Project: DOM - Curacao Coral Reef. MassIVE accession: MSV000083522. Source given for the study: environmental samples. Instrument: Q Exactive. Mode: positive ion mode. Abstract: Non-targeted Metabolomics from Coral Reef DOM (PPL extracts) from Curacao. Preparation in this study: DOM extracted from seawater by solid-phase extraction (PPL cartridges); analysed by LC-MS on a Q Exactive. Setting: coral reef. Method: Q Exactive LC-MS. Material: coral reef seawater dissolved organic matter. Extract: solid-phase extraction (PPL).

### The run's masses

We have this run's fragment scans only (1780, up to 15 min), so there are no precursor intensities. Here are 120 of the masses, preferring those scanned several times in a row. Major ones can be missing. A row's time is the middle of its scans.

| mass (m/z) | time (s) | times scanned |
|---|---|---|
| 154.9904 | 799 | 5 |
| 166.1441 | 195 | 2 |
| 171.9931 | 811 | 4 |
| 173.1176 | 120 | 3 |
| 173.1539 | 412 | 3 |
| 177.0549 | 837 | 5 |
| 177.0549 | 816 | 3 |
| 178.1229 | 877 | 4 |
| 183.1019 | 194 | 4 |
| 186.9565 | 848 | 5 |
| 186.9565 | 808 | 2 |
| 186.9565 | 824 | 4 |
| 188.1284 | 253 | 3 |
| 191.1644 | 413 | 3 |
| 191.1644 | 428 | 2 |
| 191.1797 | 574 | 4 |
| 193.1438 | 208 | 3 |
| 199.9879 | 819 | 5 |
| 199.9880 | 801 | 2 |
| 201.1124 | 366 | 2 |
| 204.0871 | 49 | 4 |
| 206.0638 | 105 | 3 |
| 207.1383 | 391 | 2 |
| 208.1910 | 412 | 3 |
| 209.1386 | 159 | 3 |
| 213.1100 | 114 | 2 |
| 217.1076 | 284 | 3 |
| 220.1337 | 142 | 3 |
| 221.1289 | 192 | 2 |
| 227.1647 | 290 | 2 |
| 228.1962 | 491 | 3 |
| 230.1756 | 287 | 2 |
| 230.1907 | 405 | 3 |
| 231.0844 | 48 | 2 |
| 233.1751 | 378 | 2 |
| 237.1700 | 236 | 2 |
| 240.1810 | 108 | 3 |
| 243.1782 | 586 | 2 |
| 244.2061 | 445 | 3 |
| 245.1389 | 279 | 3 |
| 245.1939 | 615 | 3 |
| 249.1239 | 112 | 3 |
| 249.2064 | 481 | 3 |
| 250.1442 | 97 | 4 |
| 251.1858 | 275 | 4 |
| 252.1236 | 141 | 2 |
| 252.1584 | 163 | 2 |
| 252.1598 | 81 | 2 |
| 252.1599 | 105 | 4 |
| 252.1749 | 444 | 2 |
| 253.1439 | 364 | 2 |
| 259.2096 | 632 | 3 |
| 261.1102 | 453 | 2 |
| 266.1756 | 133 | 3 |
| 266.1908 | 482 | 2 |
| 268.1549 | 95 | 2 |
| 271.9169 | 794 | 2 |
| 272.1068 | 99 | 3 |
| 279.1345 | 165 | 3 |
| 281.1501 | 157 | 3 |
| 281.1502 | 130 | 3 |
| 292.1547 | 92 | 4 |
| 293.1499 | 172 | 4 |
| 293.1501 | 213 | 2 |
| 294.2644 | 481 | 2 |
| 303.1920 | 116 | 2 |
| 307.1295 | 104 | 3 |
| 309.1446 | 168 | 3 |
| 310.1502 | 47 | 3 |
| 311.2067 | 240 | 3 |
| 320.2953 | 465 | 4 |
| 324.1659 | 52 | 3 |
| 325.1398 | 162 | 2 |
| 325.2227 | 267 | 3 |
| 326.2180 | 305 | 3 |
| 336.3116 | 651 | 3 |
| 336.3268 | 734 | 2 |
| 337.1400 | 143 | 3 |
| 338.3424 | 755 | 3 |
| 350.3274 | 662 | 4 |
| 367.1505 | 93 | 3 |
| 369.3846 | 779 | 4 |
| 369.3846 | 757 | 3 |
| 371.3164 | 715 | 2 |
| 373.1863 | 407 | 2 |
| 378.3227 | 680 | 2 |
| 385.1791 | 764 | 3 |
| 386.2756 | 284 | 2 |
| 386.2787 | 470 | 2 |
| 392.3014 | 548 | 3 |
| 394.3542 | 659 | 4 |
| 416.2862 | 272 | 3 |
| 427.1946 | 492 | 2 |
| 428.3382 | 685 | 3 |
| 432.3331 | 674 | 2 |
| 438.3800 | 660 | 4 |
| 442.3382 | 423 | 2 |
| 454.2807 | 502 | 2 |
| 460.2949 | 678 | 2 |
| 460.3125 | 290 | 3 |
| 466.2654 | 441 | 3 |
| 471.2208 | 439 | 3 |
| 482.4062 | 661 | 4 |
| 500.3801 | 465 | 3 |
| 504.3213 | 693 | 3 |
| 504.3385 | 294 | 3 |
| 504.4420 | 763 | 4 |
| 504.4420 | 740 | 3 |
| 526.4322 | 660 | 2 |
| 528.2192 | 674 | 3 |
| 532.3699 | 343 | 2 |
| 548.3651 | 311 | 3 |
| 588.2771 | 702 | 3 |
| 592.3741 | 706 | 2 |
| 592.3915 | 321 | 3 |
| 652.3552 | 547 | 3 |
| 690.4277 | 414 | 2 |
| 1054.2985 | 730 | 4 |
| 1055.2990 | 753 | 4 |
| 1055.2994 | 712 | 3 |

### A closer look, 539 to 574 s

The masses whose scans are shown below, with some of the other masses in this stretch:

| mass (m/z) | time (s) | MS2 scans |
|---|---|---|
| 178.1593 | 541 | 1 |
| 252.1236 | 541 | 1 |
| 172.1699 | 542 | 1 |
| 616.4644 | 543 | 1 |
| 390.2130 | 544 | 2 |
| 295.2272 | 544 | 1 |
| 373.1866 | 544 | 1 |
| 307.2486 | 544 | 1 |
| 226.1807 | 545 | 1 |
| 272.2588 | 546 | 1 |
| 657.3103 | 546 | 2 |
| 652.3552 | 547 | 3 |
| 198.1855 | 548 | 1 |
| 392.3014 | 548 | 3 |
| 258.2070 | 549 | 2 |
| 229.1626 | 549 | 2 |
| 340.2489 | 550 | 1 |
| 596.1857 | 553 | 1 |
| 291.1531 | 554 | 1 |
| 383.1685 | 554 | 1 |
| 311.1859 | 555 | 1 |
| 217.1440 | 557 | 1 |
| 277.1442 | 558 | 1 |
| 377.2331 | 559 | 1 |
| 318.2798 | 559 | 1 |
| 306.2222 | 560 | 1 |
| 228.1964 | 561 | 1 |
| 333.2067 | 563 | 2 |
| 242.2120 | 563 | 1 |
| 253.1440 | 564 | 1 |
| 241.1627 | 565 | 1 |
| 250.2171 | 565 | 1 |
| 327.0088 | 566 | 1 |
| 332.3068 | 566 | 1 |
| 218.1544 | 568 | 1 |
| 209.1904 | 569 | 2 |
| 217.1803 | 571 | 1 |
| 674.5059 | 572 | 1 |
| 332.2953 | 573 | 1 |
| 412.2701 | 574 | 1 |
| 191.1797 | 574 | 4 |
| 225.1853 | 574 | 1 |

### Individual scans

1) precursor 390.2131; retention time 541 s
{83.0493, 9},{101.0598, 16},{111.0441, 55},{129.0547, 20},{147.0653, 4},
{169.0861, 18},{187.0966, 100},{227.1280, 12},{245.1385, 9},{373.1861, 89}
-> Composition C18H32NO8+; not identified further. Estimated probability 1.00. Likely class: Carboxylic acids and derivatives.
Peak formulas, by exact mass: 373.1861 C18H29O8+ (loss of NH3); 245.1385 C12H21O5+; 227.1280 C12H19O4+; 187.0966 C9H15O4+; 169.0861 C9H13O3+; 147.0653 C6H11O4+; 129.0547 C6H9O3+; 111.0441 C6H7O2+; 101.0598 C5H9O2+; 83.0493 C5H7O+

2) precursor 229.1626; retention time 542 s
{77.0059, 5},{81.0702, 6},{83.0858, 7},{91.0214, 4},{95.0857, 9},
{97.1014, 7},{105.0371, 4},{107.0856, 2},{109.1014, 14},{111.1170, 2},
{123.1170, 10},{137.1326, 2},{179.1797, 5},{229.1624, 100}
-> Ion C13H25OS+, likely [M+H]+ of C13H24OS; structure open. Estimated probability 0.91.
Peak formulas, by exact mass: 229.1624 C13H25OS+ (precursor); 179.1797 C13H23+ (loss of H2OS); 137.1326 C10H17+ (loss of C3H8OS); 123.1170 C9H15+; 111.1170 C8H15+; 109.1014 C8H13+; 107.0856 C8H11+; 105.0371 C4H9OS+; 97.1014 C7H13+; 95.0857 C7H11+; 91.0214 C3H7OS+; 83.0858 C6H11+; 81.0702 C6H9+; 77.0059 C2H5OS+

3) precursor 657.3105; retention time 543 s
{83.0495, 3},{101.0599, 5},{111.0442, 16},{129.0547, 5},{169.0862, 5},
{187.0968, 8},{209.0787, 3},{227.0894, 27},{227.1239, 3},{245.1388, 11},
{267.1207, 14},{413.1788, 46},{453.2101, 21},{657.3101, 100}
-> Ion C30H50NaO14+, likely [M+Na]+ of C30H50O14; structure open. Estimated probability 0.96. Likely class: Carboxylic acids and derivatives.
Peak formulas, by exact mass: 657.3101 C30H50NaO14+ (precursor); 453.2101 C21H34NaO9+; 413.1788 C18H30NaO9+; 267.1207 C12H20NaO5+; 245.1388 C12H21O5+; 227.0894 C9H16NaO5+; 209.0787 C9H14NaO4+; 187.0968 C9H15O4+; 169.0862 C9H13O3+; 129.0547 C6H9O3+; 111.0442 C6H7O2+; 101.0599 C5H9O2+; 83.0495 C5H7O+

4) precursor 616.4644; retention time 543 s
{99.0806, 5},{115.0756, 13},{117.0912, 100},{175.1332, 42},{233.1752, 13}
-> [M+NH4]+ of C30H62O11: PPG (10), CC(O)COC(C)COC(C)COC(C)COC(C)COC(C)COC(C)COC(C)COC(C)COC(C)CO, or an isomer much like it. Estimated probability 0.95. Likely class: Organooxygen compounds.
Peak formulas, by exact mass: 233.1752 C12H25O4+; 175.1332 C9H19O3+; 117.0912 C6H13O2+; 115.0756 C6H11O2+; 99.0806 C6H11O+
Ranked candidates for C30H62O11 [M+NH4]+: PPG (10), CC(O)COC(C)COC(C)COC(C)COC(C)COC(C)COC(C)COC(C)COC(C)COC(C)CO (0.48); CC(O)COC(C)COC(C)COC(C)COC(C)COCC(C)OCC(C)OCC(C)OCC(C)OCC(C)O (0.10); something else (0.42)

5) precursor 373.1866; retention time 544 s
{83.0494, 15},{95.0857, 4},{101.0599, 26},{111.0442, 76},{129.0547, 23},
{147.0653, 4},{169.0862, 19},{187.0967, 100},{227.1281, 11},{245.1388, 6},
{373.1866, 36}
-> Composition C18H29O8+; not identified further. Estimated probability 0.96.
Peak formulas, by exact mass: 373.1866 C18H29O8+ (precursor); 245.1388 C12H21O5+; 227.1281 C12H19O4+; 187.0967 C9H15O4+; 169.0862 C9H13O3+; 147.0653 C6H11O4+; 129.0547 C6H9O3+; 111.0442 C6H7O2+; 101.0599 C5H9O2+; 95.0857 C7H11+; 83.0494 C5H7O+

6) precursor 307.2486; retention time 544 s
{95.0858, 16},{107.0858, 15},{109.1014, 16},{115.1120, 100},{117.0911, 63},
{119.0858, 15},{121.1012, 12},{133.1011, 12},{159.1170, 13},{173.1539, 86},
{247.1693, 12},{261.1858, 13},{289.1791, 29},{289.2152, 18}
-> Ion C16H35O5+, likely [M+H]+ of C16H34O5; structure open. Estimated probability 0.96. Likely class: Organooxygen compounds.
Peak formulas, by exact mass: 173.1539 C10H21O2+; 159.1170 C12H15+; 133.1011 C10H13+; 121.1012 C9H13+; 119.0858 C9H11+; 117.0911 C6H13O2+; 115.1120 C7H15O+; 109.1014 C8H13+; 107.0858 C8H11+; 95.0858 C7H11+

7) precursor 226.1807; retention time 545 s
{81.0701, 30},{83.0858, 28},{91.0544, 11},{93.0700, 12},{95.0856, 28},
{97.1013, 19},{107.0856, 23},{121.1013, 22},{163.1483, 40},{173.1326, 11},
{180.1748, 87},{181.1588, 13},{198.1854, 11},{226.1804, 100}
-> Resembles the [M+H-H2O]+ spectrum of Brassylic acid (O=C(O)CCCCCCCCCCCC(=O)O, m/z 227.1642); the precursor differs by +HN -O. Ion formula C13H24NO2+. Suggests O replaced by NH (such as acid to amide). Treat the relationship as a lead only.
Peak formulas, by exact mass: 226.1804 C13H24NO2+ (precursor); 181.1588 C12H21O+ (loss of CH3NO); 180.1748 C12H22N+ (loss of CH2O2); 173.1326 C13H17+ (loss of 2 H2O + NH3); 163.1483 C12H19+ (loss of CH5NO2); 121.1013 C9H13+; 107.0856 C8H11+; 97.1013 C7H13+; 95.0856 C7H11+; 93.0700 C7H9+; 91.0544 C7H7+; 83.0858 C6H11+; 81.0701 C6H9+

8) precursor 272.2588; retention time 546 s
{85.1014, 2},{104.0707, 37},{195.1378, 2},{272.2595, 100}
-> Composition C16H34NO2+; not identified further. Estimated probability 1.00.
Peak formulas, by exact mass: 272.2595 C16H34NO2+ (precursor); 104.0707 C4H10NO2+; 85.1014 C6H13+
Ranked candidates for C16H33NO2 [M+H]+: 2-(Dodecyldimethylammonio)acetate, CCCCCCCCCCCC[N+](C)(C)CC(=O)[O-] (0.40); something else (0.60)

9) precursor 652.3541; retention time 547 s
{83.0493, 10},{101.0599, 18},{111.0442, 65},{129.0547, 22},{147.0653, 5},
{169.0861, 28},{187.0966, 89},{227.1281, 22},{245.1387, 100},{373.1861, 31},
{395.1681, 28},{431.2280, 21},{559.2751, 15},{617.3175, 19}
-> Elutes with scan 3, and together they fit one molecule, C30H50O14, as [M+Na]+ there and [M+NH4]+ here. That would make the ion C30H54NO14+.
Peak formulas, by exact mass: 617.3175 C30H49O13+ (loss of H2O + NH3); 559.2751 C27H43O12+; 431.2280 C21H35O9+; 373.1861 C18H29O8+; 245.1387 C12H21O5+; 227.1281 C12H19O4+; 187.0966 C9H15O4+; 169.0861 C9H13O3+; 147.0653 C6H11O4+; 129.0547 C6H9O3+; 111.0442 C6H7O2+; 101.0599 C5H9O2+; 83.0493 C5H7O+

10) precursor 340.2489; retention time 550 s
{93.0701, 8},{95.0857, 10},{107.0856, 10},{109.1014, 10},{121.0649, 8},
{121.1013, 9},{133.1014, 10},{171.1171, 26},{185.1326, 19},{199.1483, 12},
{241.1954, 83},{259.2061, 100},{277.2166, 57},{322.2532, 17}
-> Ion C19H34NO4+, likely [M+NH4]+ of C19H30O4; structure open. Estimated probability 0.99.
Peak formulas, by exact mass: 277.2166 C18H29O2+ (loss of CH5NO2); 259.2061 C18H27O+; 241.1954 C18H25+; 185.1326 C14H17+; 171.1171 C13H15+; 133.1014 C10H13+; 121.1013 C9H13+; 121.0649 C8H9O+; 109.1014 C8H13+; 107.0856 C8H11+; 95.0857 C7H11+; 93.0701 C7H9+

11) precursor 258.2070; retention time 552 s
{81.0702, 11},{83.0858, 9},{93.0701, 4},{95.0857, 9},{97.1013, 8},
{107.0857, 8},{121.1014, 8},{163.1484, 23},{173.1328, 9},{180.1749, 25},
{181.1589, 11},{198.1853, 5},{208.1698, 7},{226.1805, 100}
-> Composition C14H28NO3+; not identified further. Estimated probability 1.00. Likely class: Fatty Acyls.
Peak formulas, by exact mass: 226.1805 C13H24NO2+ (loss of CH4O); 208.1698 C13H22NO+; 198.1853 C12H24NO+ (loss of C2H4O2); 181.1589 C12H21O+ (loss of C2H7NO2); 180.1749 C12H22N+ (loss of C2H6O3); 173.1328 C13H17+; 163.1484 C12H19+; 121.1014 C9H13+; 107.0857 C8H11+; 97.1013 C7H13+; 95.0857 C7H11+; 93.0701 C7H9+; 83.0858 C6H11+; 81.0702 C6H9+

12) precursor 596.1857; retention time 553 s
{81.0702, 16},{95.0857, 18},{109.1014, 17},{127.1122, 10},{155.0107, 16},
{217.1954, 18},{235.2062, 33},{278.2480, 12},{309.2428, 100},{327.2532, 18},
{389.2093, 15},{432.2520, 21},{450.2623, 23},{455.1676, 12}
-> Fragments with one fitting formula: 127.1122 C8H15O+, 109.1014 C8H13+, 95.0857 C7H11+, 81.0702 C6H9+. No confident formula. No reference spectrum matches.

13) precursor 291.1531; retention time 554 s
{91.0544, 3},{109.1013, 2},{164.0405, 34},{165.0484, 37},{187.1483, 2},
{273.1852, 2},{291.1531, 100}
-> Candidate ion formulas, none certain: C16H23N2OS+ 0.66. The first would be C16H22N2OS as [M+H]+. Assuming C16H23N2OS+: assigned product ions: 187.1483 C14H19+, 165.0484 C8H9N2S+, 109.1013 C8H13+, 91.0544 C7H7+. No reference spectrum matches.

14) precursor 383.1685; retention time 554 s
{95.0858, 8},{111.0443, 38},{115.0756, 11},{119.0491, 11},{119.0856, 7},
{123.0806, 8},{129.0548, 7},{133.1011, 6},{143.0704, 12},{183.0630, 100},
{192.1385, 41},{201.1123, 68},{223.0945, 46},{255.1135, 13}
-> Ion C17H28NaO8+, likely [M+Na]+ of C17H28O8; structure open. Estimated probability 0.94.
Peak formulas, by exact mass: 223.0945 C10H16NaO4+; 201.1123 C10H17O4+; 183.0630 C7H12NaO4+; 143.0704 C7H11O3+; 133.1011 C10H13+; 129.0548 C6H9O3+; 123.0806 C8H11O+; 119.0856 C9H11+; 119.0491 C8H7O+; 115.0756 C6H11O2+; 111.0443 C6H7O2+; 95.0858 C7H11+

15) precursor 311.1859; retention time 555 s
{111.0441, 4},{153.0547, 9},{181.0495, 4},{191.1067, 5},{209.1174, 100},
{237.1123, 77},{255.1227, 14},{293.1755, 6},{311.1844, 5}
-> Ion C17H27O5+, likely [M+H]+ of C17H26O5; structure open. Estimated probability 0.83.
Peak formulas, by exact mass: 311.1844 C17H27O5+ (precursor); 293.1755 C17H25O4+ (loss of H2O); 255.1227 C13H19O5+ (loss of C4H8); 237.1123 C13H17O4+ (loss of C4H10O); 209.1174 C12H17O3+; 191.1067 C12H15O2+; 181.0495 C9H9O4+; 153.0547 C8H9O3+; 111.0441 C6H7O2+

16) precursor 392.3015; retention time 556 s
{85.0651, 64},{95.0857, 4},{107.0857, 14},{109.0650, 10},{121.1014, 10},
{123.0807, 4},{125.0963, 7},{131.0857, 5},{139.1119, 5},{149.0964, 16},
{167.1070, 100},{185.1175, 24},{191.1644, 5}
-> Ion C20H42NO6+, likely [M+NH4]+ of C20H38O6; structure open. Estimated probability 0.90.
Peak formulas, by exact mass: 191.1644 C10H23O3+; 185.1175 C10H17O3+; 167.1070 C10H15O2+; 149.0964 C10H13O+; 139.1119 C9H15O+; 131.0857 C10H11+; 125.0963 C8H13O+; 123.0807 C8H11O+; 121.1014 C9H13+; 109.0650 C7H9O+; 107.0857 C8H11+; 95.0857 C7H11+; 85.0651 C5H9O+

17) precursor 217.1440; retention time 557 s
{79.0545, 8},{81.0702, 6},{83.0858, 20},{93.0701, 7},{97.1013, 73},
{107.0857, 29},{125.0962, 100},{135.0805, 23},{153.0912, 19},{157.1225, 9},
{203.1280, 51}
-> Likely Dimethyl azelate, COC(=O)CCCCCCCC(=O)OC (C11H20O4, [M+H]+). Estimated probability 0.71. Likely class: Fatty Acyls.
Peak formulas, by exact mass: 203.1280 C10H19O4+ (loss of CH2); 157.1225 C9H17O2+ (loss of C2H4O2); 153.0912 C9H13O2+; 135.0805 C9H11O+; 125.0962 C8H13O+ (loss of C3H8O3); 107.0857 C8H11+; 97.1013 C7H13+; 93.0701 C7H9+; 83.0858 C6H11+; 81.0702 C6H9+; 79.0545 C6H7+
Ranked candidates for C11H20O4 [M+H]+: Dimethyl azelate, COC(=O)CCCCCCCC(=O)OC (0.71); 10-Methoxy-10-oxodecanoic acid, COC(=O)CCCCCCCCC(=O)O (0.04); something else (0.25)

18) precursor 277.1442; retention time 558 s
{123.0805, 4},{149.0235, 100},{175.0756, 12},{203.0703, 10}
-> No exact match. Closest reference: Dibutyl phthalate, CCCCOC(=O)c1ccccc1C(=O)OCCCC ([M+H]+ 279.1591), shifted by -2.0157 (-H2). Formula C16H20O4, [M+H]+. The scaffold is a hypothesis.
Peak formulas, by exact mass: 203.0703 C12H11O3+ (loss of C4H10O); 149.0235 C8H5O3+

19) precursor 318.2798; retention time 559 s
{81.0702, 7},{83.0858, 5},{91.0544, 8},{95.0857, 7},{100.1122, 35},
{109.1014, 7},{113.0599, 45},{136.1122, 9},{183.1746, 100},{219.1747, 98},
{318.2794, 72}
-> Tentative composition C21H36NO+. Estimated probability 0.85.
Peak formulas, by exact mass: 318.2794 C21H36NO+ (precursor); 219.1747 C15H23O+ (loss of C6H13N); 183.1746 C12H23O+; 136.1122 C9H14N+; 109.1014 C8H13+; 100.1122 C6H14N+; 95.0857 C7H11+; 91.0544 C7H7+; 83.0858 C6H11+; 81.0702 C6H9+

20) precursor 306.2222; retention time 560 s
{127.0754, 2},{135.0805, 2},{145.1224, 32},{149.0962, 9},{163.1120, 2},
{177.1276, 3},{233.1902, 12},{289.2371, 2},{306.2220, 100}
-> Fragments with one fitting formula: 145.1224 C8H17O2+. No confident formula. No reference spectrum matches.

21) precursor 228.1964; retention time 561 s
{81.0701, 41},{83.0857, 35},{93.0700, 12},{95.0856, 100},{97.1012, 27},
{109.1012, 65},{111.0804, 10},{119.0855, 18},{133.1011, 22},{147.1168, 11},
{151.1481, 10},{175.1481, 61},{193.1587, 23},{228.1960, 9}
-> Composition C13H26NO2+; not identified further. Estimated probability 1.00. Likely class: Fatty Acyls.
Peak formulas, by exact mass: 228.1960 C13H26NO2+ (precursor); 193.1587 C13H21O+ (loss of H2O + NH3); 175.1481 C13H19+ (loss of 2 H2O + NH3); 151.1481 C11H19+ (loss of C2H7NO2); 147.1168 C11H15+; 133.1011 C10H13+; 119.0855 C9H11+; 111.0804 C7H11O+; 109.1012 C8H13+; 97.1012 C7H13+; 95.0856 C7H11+; 93.0700 C7H9+; 83.0857 C6H11+; 81.0701 C6H9+

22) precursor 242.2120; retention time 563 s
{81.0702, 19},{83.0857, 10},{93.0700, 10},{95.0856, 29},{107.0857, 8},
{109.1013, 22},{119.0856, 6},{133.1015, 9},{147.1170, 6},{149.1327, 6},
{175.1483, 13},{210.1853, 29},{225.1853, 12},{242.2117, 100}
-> Composition C14H28NO2+; not identified further. Estimated probability 1.00.
Peak formulas, by exact mass: 242.2117 C14H28NO2+ (precursor); 225.1853 C14H25O2+ (loss of NH3); 210.1853 C13H24NO+ (loss of CH4O); 175.1483 C13H19+; 149.1327 C11H17+; 147.1170 C11H15+; 133.1015 C10H13+; 119.0856 C9H11+; 109.1013 C8H13+; 107.0857 C8H11+; 95.0856 C7H11+; 93.0700 C7H9+; 83.0857 C6H11+; 81.0702 C6H9+

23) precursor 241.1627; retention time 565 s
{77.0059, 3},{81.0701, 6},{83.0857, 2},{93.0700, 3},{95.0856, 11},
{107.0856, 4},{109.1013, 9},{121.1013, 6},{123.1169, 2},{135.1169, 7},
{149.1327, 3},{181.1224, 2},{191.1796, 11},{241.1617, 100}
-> Ion C14H25OS+, likely [M+H]+ of C14H24OS; structure open. Estimated probability 0.86.
Peak formulas, by exact mass: 241.1617 C14H25OS+ (precursor); 191.1796 C14H23+ (loss of H2OS); 149.1327 C11H17+ (loss of C3H8OS); 135.1169 C10H15+; 123.1169 C9H15+; 121.1013 C9H13+; 109.1013 C8H13+; 107.0856 C8H11+; 95.0856 C7H11+; 93.0700 C7H9+; 83.0857 C6H11+; 81.0701 C6H9+; 77.0059 C2H5OS+

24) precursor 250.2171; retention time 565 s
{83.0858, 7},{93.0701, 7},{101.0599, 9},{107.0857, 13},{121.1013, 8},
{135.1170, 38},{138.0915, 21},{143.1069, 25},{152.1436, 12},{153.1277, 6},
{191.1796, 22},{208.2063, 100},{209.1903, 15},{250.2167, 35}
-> Composition C16H28NO+; not identified further. Estimated probability 0.99.
Peak formulas, by exact mass: 250.2167 C16H28NO+ (precursor); 209.1903 C14H25O+ (loss of C2H3N); 208.2063 C14H26N+ (loss of C2H2O); 191.1796 C14H23+ (loss of C2H5NO); 153.1277 C10H17O+ (loss of C6H11N); 152.1436 C10H18N+ (loss of C6H10O); 138.0915 C8H12NO+; 135.1170 C10H15+; 121.1013 C9H13+; 107.0857 C8H11+; 93.0701 C7H9+; 83.0858 C6H11+

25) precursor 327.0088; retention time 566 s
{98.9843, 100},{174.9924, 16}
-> Tentative composition C9H19Cl3O4P+. Estimated probability 0.80.
Ranked candidates for C9H18Cl3O4P [M+H]+: Tris(2-chloropropyl) phosphate, CC(Cl)COP(=O)(OCC(C)Cl)OCC(C)Cl (0.38); Tris(1-chloro-2-propyl)phosphate, CC(CCl)OP(=O)(OC(C)CCl)OC(C)CCl (0.17); bis(1-chloropropan-2-yl) 2-chloropropyl phosphate, CC(Cl)COP(=O)(OC(C)CCl)OC(C)CCl (0.06); 1-chloropropan-2-yl bis(2-chloropropyl) phosphate, CC(Cl)COP(=O)(OCC(C)Cl)OC(C)CCl (0.04); Tris(3-chloropropyl) phosphate, O=P(OCCCCl)(OCCCCl)OCCCCl (0.04); something else (0.31)

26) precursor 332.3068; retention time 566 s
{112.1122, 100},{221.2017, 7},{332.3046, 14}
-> Tentative composition C21H38N3+. Estimated probability 0.81.
Peak formulas, by exact mass: 332.3046 C21H38N3+ (precursor); 221.2017 C14H25N2+; 112.1122 C7H14N+

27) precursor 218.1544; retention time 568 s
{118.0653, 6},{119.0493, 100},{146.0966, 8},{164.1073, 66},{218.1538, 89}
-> Ion C14H20NO+, likely [M+H]+ of C14H19NO; structure open. Estimated probability 0.98. Likely class: Benzene and substituted derivatives.
Peak formulas, by exact mass: 218.1538 C14H20NO+ (precursor); 164.1073 C10H14NO+ (loss of C4H6); 146.0966 C10H12N+ (loss of C4H8O); 119.0493 C8H7O+ (loss of C6H13N); 118.0653 C8H8N+

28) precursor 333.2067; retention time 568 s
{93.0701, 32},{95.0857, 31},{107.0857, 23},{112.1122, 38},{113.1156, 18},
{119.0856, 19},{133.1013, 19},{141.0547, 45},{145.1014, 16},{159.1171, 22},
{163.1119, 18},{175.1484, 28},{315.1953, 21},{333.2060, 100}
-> Composition C20H29O4+; not identified further. Estimated probability 1.00.
Peak formulas, by exact mass: 333.2060 C20H29O4+ (precursor); 315.1953 C20H27O3+ (loss of H2O); 175.1484 C13H19+; 163.1119 C11H15O+; 159.1171 C12H15+; 145.1014 C11H13+; 141.0547 C7H9O3+; 133.1013 C10H13+; 119.0856 C9H11+; 107.0857 C8H11+; 95.0857 C7H11+; 93.0701 C7H9+

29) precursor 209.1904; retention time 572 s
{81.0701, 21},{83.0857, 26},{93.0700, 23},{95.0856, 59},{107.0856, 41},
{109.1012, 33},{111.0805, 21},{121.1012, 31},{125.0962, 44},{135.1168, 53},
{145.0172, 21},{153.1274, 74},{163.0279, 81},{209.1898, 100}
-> Composition C14H25O+; not identified further. Estimated probability 1.00.
Peak formulas, by exact mass: 209.1898 C14H25O+ (precursor); 153.1274 C10H17O+ (loss of C4H8); 135.1168 C10H15+ (loss of C4H10O); 125.0962 C8H13O+ (loss of C6H12); 121.1012 C9H13+ (loss of C5H12O); 111.0805 C7H11O+ (loss of C7H14); 109.1012 C8H13+; 107.0856 C8H11+; 95.0856 C7H11+; 93.0700 C7H9+; 83.0857 C6H11+; 81.0701 C6H9+

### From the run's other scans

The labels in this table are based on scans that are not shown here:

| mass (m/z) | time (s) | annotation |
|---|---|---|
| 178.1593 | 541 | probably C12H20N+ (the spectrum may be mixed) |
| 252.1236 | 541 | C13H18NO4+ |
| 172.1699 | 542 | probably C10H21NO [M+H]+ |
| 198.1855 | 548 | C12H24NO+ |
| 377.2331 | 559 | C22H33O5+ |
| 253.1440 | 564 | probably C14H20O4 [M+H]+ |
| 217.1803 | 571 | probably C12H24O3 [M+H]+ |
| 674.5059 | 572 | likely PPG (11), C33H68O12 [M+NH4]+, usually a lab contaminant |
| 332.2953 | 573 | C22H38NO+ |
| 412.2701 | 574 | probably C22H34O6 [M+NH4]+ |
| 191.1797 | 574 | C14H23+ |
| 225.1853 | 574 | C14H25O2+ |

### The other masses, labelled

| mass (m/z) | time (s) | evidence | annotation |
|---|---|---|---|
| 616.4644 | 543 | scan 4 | PPG (10) or an isomer, C30H62O11 [M+NH4]+, usually a lab contaminant |
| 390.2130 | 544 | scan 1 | C18H32NO8+ |
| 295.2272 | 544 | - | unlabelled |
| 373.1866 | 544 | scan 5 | C18H29O8+ |
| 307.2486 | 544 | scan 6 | probably C16H34O5 [M+H]+ |
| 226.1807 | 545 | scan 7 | C13H24NO2+ |
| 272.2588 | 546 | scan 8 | C16H34NO2+ |
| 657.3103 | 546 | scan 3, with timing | probably [M+Na]+ of the molecule that gives 652.3552 (C30H50O14) |
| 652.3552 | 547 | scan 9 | probably C30H50O14 [M+NH4]+ |
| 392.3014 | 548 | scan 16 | probably C20H38O6 [M+NH4]+ |
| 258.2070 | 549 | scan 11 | C14H28NO3+ |
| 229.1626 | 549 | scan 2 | probably C13H24OS [M+H]+ |
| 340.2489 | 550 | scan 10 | probably C19H30O4 [M+NH4]+ |
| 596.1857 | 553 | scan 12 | unlabelled |
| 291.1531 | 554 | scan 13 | unlabelled |
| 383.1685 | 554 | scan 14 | probably C17H28O8 [M+Na]+ |
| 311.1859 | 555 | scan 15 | probably C17H26O5 [M+H]+ |
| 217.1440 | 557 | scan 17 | likely Dimethyl azelate, C11H20O4 [M+H]+ |
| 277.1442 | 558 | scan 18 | probably C16H20O4 [M+H]+ |
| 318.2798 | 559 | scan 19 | tentatively C21H36NO+ |
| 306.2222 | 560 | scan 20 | unlabelled |
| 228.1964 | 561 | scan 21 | C13H26NO2+ |
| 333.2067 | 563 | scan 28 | C20H29O4+ |
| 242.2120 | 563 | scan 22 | C14H28NO2+ |
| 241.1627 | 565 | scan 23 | probably C14H24OS [M+H]+ |
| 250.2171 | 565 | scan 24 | C16H28NO+ |
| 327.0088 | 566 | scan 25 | tentatively C9H19Cl3O4P+ |
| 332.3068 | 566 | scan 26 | tentatively C21H38N3+ |
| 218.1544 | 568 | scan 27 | probably C14H19NO [M+H]+ |
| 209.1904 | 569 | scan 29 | C14H25O+ |

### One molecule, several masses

- At 547 s, 2 masses probably come from one molecule, C30H50O14: 652.3552 [M+NH4]+ and 657.3103 [M+Na]+.